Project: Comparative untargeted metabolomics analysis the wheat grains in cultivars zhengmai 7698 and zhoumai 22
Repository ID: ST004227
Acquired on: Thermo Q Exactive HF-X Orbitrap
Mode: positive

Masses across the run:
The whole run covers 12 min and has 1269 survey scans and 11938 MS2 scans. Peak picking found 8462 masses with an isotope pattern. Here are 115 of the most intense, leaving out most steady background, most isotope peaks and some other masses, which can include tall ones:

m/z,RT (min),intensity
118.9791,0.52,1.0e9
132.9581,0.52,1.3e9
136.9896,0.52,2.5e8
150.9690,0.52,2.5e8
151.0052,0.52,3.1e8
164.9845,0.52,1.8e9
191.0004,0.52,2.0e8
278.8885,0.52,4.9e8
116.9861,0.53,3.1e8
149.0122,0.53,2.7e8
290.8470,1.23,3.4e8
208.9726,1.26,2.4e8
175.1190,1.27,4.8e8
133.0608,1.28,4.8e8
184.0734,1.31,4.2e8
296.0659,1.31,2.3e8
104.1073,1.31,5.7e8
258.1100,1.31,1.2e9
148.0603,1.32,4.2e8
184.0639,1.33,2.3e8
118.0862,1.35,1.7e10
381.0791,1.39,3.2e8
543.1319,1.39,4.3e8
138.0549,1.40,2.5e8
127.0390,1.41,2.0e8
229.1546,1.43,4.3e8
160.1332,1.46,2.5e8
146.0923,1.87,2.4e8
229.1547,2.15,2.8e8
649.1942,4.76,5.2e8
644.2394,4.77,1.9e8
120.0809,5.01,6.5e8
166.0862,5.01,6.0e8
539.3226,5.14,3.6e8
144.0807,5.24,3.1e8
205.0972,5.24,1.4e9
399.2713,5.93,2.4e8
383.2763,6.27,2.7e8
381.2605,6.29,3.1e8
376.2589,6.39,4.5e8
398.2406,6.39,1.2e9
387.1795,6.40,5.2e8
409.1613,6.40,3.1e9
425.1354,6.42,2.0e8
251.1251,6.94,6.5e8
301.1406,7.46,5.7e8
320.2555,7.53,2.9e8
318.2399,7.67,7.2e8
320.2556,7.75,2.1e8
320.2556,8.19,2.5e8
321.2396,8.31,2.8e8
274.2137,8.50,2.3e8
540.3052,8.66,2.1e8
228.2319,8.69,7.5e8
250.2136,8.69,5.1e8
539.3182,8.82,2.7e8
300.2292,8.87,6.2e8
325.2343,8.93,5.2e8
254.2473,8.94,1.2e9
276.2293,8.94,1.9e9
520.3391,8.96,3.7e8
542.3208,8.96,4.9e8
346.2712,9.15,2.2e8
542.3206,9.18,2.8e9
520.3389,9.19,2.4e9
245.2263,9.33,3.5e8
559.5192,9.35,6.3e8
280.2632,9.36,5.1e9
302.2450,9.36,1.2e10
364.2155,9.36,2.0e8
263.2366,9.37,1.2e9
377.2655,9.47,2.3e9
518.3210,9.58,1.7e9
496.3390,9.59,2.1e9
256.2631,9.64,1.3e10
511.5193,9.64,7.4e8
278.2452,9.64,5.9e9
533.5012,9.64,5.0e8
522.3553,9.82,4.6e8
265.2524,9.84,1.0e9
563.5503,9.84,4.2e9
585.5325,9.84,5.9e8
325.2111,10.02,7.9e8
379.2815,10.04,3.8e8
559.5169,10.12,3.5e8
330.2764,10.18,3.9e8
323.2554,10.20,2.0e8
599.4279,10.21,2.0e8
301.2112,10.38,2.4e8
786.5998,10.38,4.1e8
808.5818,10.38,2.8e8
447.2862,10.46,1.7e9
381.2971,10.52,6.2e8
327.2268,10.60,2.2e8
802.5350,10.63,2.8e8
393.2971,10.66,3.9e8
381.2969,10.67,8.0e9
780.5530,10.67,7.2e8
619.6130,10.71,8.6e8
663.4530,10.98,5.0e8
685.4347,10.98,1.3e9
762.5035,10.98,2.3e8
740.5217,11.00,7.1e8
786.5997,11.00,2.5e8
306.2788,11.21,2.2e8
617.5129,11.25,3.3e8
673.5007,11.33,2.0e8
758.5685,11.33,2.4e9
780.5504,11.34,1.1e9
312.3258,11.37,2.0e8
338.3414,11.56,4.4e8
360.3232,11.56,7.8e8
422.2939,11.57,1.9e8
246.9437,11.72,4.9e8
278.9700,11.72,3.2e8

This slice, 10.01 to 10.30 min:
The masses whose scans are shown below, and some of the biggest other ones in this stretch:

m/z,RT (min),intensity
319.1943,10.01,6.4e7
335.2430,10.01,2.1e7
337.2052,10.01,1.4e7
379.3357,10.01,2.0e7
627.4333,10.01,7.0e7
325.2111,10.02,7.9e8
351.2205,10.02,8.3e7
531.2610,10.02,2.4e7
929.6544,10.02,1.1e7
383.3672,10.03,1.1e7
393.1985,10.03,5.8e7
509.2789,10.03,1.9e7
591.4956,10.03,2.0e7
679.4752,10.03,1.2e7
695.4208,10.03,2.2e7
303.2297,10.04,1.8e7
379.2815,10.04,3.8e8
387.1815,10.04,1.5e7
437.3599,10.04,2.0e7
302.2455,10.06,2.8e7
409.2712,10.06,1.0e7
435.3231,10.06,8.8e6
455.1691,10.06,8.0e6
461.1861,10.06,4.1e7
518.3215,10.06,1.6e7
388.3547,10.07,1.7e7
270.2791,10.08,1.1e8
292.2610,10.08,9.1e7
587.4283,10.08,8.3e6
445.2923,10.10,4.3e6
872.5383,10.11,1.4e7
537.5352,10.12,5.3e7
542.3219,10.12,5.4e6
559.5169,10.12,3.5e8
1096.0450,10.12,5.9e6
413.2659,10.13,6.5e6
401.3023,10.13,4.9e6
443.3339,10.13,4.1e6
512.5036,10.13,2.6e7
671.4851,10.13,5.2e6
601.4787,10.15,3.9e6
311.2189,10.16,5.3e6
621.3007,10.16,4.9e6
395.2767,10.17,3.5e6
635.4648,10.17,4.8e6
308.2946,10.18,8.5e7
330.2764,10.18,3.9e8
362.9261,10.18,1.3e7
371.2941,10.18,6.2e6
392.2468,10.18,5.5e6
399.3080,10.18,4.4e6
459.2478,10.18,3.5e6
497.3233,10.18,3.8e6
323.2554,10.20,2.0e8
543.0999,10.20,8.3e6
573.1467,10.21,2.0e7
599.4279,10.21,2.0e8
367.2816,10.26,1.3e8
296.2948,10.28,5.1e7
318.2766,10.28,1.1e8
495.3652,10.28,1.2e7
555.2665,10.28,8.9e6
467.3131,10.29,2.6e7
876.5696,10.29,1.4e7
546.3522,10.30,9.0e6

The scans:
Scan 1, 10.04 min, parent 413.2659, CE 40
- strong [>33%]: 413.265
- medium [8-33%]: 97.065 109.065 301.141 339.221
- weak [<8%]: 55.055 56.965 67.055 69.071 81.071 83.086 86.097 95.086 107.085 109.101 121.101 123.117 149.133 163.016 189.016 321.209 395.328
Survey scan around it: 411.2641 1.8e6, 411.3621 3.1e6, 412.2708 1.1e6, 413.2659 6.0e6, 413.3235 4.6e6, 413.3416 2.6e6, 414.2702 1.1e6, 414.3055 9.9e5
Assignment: Small ions: 109.065 C7H9O+, 97.065 C6H9O+, 95.086 C7H11+, 86.097 C5H12N+, 81.071 C6H9+. Often a marker: 86.097 (leucine or isoleucine immonium); isomers are possible. No confident formula. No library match. The spectrum may be mixed.

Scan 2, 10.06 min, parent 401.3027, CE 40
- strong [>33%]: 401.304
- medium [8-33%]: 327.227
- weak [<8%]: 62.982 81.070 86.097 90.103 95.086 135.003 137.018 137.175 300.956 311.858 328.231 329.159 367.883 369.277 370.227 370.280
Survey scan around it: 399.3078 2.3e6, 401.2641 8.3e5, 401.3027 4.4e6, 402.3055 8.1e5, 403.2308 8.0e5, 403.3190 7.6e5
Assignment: Mass differences fit CH4O to 369.277. Small ions: 95.086 C7H11+, 90.103 C3H12N3+, 86.097 C5H12N+, 81.070 C6H9+. No confident formula. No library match.

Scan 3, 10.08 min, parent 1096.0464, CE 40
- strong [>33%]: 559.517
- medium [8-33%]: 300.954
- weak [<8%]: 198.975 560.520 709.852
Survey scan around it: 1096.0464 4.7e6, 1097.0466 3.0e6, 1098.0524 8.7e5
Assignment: Ion formula C68H136N4NaO4+; adduct and structure open. This ion alone may not settle the call. Some main peaks are unassigned, so the spectrum may be mixed.

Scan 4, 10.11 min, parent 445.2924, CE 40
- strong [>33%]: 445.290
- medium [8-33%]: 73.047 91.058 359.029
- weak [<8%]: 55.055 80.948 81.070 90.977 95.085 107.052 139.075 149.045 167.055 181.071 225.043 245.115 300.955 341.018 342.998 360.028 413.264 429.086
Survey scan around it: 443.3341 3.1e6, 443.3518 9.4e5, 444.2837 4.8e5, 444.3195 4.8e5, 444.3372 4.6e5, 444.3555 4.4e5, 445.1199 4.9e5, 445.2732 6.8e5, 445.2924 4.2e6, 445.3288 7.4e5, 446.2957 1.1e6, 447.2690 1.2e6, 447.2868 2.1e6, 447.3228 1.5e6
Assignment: Reads as siloxane background ion.

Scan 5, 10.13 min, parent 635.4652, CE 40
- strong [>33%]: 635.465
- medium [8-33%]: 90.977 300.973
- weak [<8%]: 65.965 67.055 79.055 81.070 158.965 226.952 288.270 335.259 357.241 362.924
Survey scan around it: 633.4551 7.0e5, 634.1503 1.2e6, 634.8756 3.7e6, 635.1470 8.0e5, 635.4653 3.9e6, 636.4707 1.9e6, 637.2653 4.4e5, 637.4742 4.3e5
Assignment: Ion formula C39H64NaO5+; adduct and structure open. This ion alone may not settle the call. The spectrum may be mixed.

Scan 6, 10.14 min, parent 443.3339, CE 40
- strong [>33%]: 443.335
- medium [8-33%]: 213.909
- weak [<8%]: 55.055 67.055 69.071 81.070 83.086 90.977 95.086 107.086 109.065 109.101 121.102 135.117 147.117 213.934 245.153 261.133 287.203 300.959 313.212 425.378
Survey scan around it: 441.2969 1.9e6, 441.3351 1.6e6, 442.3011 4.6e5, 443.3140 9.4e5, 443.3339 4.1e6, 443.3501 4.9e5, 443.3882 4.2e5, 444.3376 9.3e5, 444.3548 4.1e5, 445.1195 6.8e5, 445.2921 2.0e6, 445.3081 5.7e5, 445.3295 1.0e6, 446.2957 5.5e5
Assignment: Ion formula probably C29H45O3+. What was isolated is the M+2 isotope of that ion.

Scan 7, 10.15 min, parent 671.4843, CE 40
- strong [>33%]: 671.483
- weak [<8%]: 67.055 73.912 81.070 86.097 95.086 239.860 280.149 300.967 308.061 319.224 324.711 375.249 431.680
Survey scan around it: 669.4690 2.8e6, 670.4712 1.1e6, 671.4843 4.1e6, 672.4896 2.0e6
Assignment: Small ions: 95.086 C7H11+, 86.097 C5H12N+, 81.070 C6H9+, 67.055 C5H7+. Often a marker: 86.097 (leucine or isoleucine immonium); isomers are possible. No confident formula. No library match.

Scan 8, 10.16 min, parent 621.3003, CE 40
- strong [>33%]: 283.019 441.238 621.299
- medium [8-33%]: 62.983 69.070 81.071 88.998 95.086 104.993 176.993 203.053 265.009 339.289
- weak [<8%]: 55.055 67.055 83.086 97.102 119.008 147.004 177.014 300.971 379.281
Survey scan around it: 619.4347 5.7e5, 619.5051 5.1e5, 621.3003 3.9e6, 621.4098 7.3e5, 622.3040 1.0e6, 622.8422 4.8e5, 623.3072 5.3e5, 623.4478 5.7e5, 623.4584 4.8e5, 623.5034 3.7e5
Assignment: Mass differences fit C6H12O6 to 441.238. Assigned product ions: 441.238 C21H39NaO6P+, 283.019 C6H13NaO9P+, 265.009 C6H11NaO8P+, 203.053 C6H12NaO6+, 95.086 C7H11+, 69.070 C5H9+. Likely formula C27H51O12P ([M+Na]+, ion C27H51NaO12P+).

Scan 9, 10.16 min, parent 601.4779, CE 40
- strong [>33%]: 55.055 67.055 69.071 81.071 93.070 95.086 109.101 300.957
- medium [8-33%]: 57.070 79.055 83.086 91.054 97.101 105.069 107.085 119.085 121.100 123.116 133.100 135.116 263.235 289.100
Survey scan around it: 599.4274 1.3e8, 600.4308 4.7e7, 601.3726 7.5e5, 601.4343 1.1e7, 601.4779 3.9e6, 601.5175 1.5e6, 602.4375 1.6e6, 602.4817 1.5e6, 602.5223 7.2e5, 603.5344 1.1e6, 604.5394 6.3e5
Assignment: Assigned product ions: 95.086 C7H11+, 81.071 C6H9+, 67.055 C5H7+. Ion formula probably C36H66NaO5+. The spectrum may be mixed.

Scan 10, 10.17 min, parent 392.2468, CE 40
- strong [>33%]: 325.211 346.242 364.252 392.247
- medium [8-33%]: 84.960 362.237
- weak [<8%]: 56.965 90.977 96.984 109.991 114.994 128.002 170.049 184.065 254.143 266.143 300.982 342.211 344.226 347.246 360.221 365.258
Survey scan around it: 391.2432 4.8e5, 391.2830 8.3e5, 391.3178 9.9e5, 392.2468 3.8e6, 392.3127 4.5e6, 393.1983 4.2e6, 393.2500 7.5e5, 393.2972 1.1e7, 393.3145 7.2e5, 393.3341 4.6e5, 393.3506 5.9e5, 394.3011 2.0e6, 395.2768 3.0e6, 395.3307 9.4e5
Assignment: Mass differences fit CO to 364.252, CH2O2 to 346.242. No confident formula. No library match. The spectrum may be mixed.

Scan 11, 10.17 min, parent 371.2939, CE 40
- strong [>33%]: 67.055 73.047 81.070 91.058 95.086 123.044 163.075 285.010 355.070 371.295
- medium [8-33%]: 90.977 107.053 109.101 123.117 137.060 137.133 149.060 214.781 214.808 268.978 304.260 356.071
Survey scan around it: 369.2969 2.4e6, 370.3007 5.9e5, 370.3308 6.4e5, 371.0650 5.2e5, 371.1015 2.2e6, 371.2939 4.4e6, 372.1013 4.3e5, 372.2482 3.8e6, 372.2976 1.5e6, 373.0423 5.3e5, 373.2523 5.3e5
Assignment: Small ions: 123.117 C9H15+, 109.101 C8H13+, 95.086 C7H11+, 81.070 C6H9+, 67.055 C5H7+. No confident formula. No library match.

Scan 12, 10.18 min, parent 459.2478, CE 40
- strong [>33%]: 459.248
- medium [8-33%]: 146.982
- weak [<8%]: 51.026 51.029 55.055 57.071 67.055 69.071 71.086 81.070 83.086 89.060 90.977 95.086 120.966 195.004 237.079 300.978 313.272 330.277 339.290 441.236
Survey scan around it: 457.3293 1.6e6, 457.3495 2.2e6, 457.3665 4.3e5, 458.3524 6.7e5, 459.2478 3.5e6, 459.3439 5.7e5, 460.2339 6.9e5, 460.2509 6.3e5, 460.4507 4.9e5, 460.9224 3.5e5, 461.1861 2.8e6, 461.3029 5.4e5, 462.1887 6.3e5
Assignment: Fragment formulas: 339.290 C19H40NaO3+, 195.004 C3H9NaO6P+, 146.982 C2H5NaO4P+, 95.086 C7H11+, 71.086 C5H11+, 57.071 C4H9+. Likely the lipid LPA 18:1 (C21H41O7P, [M+Na]+).

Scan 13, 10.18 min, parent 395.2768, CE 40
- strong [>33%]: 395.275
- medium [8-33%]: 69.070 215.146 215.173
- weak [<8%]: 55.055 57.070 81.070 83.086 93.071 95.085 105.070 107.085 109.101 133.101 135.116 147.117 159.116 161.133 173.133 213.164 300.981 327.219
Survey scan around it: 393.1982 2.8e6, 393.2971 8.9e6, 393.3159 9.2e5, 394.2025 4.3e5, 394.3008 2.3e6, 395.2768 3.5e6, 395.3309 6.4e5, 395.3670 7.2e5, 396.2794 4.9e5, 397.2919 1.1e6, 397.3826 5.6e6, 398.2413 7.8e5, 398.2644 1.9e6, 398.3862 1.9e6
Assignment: Small ions: 161.133 C12H17+, 95.085 C7H11+, 83.086 C6H11+, 81.070 C6H9+, 69.070 C5H9+. No confident formula. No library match.

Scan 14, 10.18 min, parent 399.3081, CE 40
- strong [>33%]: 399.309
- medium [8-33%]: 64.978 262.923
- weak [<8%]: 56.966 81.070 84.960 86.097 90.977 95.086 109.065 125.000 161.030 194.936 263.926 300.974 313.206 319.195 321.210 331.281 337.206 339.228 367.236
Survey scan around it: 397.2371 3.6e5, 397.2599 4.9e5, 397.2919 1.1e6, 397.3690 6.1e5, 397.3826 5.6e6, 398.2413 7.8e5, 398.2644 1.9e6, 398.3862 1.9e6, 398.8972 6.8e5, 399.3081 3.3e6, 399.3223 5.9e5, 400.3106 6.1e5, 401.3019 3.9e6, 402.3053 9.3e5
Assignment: Small ions: 109.065 C7H9O+, 95.086 C7H11+, 86.097 C5H12N+, 81.070 C6H9+. No confident formula. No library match.

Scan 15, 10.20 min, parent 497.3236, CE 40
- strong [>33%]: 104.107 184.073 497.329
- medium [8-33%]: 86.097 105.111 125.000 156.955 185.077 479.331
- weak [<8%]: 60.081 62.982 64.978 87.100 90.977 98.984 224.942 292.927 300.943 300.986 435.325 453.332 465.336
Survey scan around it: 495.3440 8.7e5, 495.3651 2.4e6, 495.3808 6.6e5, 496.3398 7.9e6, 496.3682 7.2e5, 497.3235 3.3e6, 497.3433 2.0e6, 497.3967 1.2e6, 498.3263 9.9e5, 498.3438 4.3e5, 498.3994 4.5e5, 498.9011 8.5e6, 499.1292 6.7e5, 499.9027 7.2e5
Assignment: Small ions: 104.107 C5H14NO+, 86.097 C5H12N+, 60.081 C3H10N+. Often a marker: 104.107 (choline); isomers are possible. No confident formula. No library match.

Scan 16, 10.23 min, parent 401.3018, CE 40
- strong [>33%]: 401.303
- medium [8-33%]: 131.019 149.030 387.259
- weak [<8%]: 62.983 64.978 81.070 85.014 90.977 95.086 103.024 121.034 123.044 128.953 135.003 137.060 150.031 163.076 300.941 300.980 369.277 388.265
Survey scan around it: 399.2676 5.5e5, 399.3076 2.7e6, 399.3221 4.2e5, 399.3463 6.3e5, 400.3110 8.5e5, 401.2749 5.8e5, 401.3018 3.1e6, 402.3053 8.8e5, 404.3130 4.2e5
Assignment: Mass differences fit CH4O to 369.277. Small ions: 95.086 C7H11+, 81.070 C6H9+. No confident formula. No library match.

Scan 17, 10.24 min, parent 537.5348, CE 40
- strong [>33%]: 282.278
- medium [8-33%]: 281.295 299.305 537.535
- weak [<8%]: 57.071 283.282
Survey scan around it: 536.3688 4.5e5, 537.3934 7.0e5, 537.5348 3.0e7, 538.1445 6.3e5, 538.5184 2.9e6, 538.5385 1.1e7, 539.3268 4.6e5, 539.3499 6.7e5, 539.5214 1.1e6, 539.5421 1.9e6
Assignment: [M+H]+ of C34H68N2O2; a weak lead is N-[2-(hexadecanoylamino)ethyl]hexadecanamide, CCCCCCCCCCCCCCCC(=O)NCCNC(=O)CCCCCCCCCCCCCCC or something close to it.

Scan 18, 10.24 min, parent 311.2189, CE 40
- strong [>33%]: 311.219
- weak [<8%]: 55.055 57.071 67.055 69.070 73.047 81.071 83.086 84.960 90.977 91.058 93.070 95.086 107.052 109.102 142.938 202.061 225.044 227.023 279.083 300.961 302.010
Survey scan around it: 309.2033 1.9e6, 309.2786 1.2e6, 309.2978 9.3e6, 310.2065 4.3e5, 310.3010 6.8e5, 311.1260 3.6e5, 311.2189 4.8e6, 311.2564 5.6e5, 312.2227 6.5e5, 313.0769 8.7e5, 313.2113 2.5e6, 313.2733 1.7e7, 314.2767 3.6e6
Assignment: Ion formula probably C16H32NaO4+. A better scan would help confirm this.

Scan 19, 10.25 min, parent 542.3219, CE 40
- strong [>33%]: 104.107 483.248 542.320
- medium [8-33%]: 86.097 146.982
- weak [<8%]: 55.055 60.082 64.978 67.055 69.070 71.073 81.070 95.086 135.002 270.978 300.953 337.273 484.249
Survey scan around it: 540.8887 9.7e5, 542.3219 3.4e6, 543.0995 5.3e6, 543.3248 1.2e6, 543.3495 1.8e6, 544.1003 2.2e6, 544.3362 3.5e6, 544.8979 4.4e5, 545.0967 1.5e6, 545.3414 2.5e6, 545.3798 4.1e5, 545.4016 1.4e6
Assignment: Mass differences fit C3H9N to 483.248. Likely formula C26H50NO7P ([M+Na]+, ion C26H50NNaO7P+).

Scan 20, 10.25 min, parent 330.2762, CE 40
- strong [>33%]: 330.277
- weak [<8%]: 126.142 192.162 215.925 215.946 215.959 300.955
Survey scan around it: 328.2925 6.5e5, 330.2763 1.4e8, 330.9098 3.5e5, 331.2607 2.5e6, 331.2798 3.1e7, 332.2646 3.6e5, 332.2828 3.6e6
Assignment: Ion formula C20H37NNaO+; adduct and structure open. This ion alone may not settle the call.

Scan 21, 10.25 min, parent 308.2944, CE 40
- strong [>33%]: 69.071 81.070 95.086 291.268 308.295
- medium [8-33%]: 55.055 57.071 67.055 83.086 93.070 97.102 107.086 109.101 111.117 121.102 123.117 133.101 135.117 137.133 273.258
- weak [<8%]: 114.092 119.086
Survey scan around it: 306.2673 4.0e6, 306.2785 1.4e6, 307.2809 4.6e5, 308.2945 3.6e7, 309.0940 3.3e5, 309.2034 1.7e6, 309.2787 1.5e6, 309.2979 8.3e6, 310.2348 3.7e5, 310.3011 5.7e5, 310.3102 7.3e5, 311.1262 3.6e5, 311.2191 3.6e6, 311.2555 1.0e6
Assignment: Mass differences fit NH3 to 291.268, H2O + NH3 to 273.258. Fragments: 291.268 C20H35O+, 95.086 C7H11+, 81.070 C6H9+, 69.071 C5H9+. Likely formula C20H37NO ([M+H]+, ion C20H38NO+).

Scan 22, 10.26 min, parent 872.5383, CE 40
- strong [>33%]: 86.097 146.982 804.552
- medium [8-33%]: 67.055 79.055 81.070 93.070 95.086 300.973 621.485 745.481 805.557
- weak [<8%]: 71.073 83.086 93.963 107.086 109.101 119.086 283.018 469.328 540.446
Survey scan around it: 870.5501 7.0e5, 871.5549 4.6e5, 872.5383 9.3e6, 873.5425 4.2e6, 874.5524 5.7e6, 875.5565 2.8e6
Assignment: Small ions: 95.086 C7H11+, 93.070 C7H9+, 86.097 C5H12N+, 81.070 C6H9+, 67.055 C5H7+. Often a marker: 86.097 (leucine or isoleucine immonium); isomers are possible. No confident formula. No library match.

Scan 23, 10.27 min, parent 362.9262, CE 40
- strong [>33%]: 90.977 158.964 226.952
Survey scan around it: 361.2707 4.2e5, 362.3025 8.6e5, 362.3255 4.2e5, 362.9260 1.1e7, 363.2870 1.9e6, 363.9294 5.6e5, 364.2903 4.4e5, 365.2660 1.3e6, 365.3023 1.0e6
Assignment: Reads as salt cluster ion.

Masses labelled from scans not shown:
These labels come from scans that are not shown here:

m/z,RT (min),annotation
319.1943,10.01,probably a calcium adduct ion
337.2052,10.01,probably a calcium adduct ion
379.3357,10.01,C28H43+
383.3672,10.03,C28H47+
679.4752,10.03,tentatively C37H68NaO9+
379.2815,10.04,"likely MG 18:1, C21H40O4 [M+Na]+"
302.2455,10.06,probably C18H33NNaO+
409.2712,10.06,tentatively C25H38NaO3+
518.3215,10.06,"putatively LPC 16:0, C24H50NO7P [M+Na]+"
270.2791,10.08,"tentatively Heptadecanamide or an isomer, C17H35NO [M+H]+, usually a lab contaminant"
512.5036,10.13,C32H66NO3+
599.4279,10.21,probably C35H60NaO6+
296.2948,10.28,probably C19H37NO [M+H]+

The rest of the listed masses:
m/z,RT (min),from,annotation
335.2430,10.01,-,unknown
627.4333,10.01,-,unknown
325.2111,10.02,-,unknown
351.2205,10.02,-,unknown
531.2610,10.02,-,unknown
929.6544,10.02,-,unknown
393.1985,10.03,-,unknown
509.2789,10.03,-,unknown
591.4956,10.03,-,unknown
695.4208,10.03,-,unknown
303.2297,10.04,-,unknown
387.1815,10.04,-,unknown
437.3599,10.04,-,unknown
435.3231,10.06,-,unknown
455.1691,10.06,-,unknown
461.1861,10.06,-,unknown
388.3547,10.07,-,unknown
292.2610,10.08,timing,"probably [M+Na]+ of the molecule that gives 270.2791 (tentatively Heptadecanamide or an isomer), usually a lab contaminant"
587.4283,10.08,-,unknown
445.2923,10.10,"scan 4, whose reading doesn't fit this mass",unknown
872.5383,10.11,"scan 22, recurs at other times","unknown (perhaps background, or a peak's tail)"
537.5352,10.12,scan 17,"tentatively N-[2-(hexadecanoylamino)ethyl]hexadecanamide or an isomer, C34H68N2O2 [M+H]+, usually a lab contaminant"
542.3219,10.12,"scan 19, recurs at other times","probably C26H50NO7P [M+Na]+ (perhaps background, or a peak's tail)"
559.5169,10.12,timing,"probably [M+Na]+ of the molecule that gives 537.5352 (tentatively N-[2-(hexadecanoylamino)ethyl]hexadecanamide or an isomer), usually a lab contaminant"
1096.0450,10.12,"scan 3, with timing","probably [2M+Na]+ of the molecule that gives 537.5352 (tentatively N-[2-(hexadecanoylamino)ethyl]hexadecanamide or an isomer), usually a lab contaminant"
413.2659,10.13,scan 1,unknown
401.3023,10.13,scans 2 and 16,unknown
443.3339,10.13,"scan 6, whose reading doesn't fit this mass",unknown
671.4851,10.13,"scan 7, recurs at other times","unknown (perhaps background, or a peak's tail)"
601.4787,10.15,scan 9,tentatively C36H66NaO5+ (the spectrum may be mixed)
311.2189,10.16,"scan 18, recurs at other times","tentatively C16H32NaO4+ (perhaps background, or a peak's tail)"
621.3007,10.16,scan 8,probably C27H51O12P [M+Na]+
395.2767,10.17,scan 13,unknown
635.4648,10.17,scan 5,probably C39H64NaO5+ (the spectrum may be mixed)
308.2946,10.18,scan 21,probably C20H37NO [M+H]+
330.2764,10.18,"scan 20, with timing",probably [M+Na]+ of the molecule that gives 308.2946 (C20H37NO)
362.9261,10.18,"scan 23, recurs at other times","probably a salt cluster ion (perhaps background, or a peak's tail)"
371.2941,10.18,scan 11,unknown
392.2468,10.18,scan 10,unknown
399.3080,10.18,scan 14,unknown
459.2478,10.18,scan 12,"likely LPA 18:1, C21H41O7P [M+Na]+"
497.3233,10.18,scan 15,unknown
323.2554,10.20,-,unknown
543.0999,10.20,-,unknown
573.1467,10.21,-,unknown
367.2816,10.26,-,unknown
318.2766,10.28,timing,probably [M+Na]+ of the molecule that gives 296.2948 (C19H37NO)
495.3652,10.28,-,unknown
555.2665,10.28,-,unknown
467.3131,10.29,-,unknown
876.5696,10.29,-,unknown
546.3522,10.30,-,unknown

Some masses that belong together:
- At 10.08 min, 2 masses probably come from one molecule, tentatively Heptadecanamide or an isomer (C17H35NO), usually a lab contaminant: 270.2791 [M+H]+ and 292.2610 [M+Na]+.
- At 10.12 min, 3 masses probably come from one molecule, tentatively N-[2-(hexadecanoylamino)ethyl]hexadecanamide or an isomer (C34H68N2O2), usually a lab contaminant: 537.5352 [M+H]+, 559.5169 [M+Na]+ and 1096.0450 [2M+Na]+.
- At 10.18 min, 2 masses probably come from one molecule, C20H37NO: 308.2946 [M+H]+ and 330.2764 [M+Na]+.
- At 10.28 min, 2 masses probably come from one molecule, C19H37NO: 296.2948 [M+H]+ and 318.2766 [M+Na]+.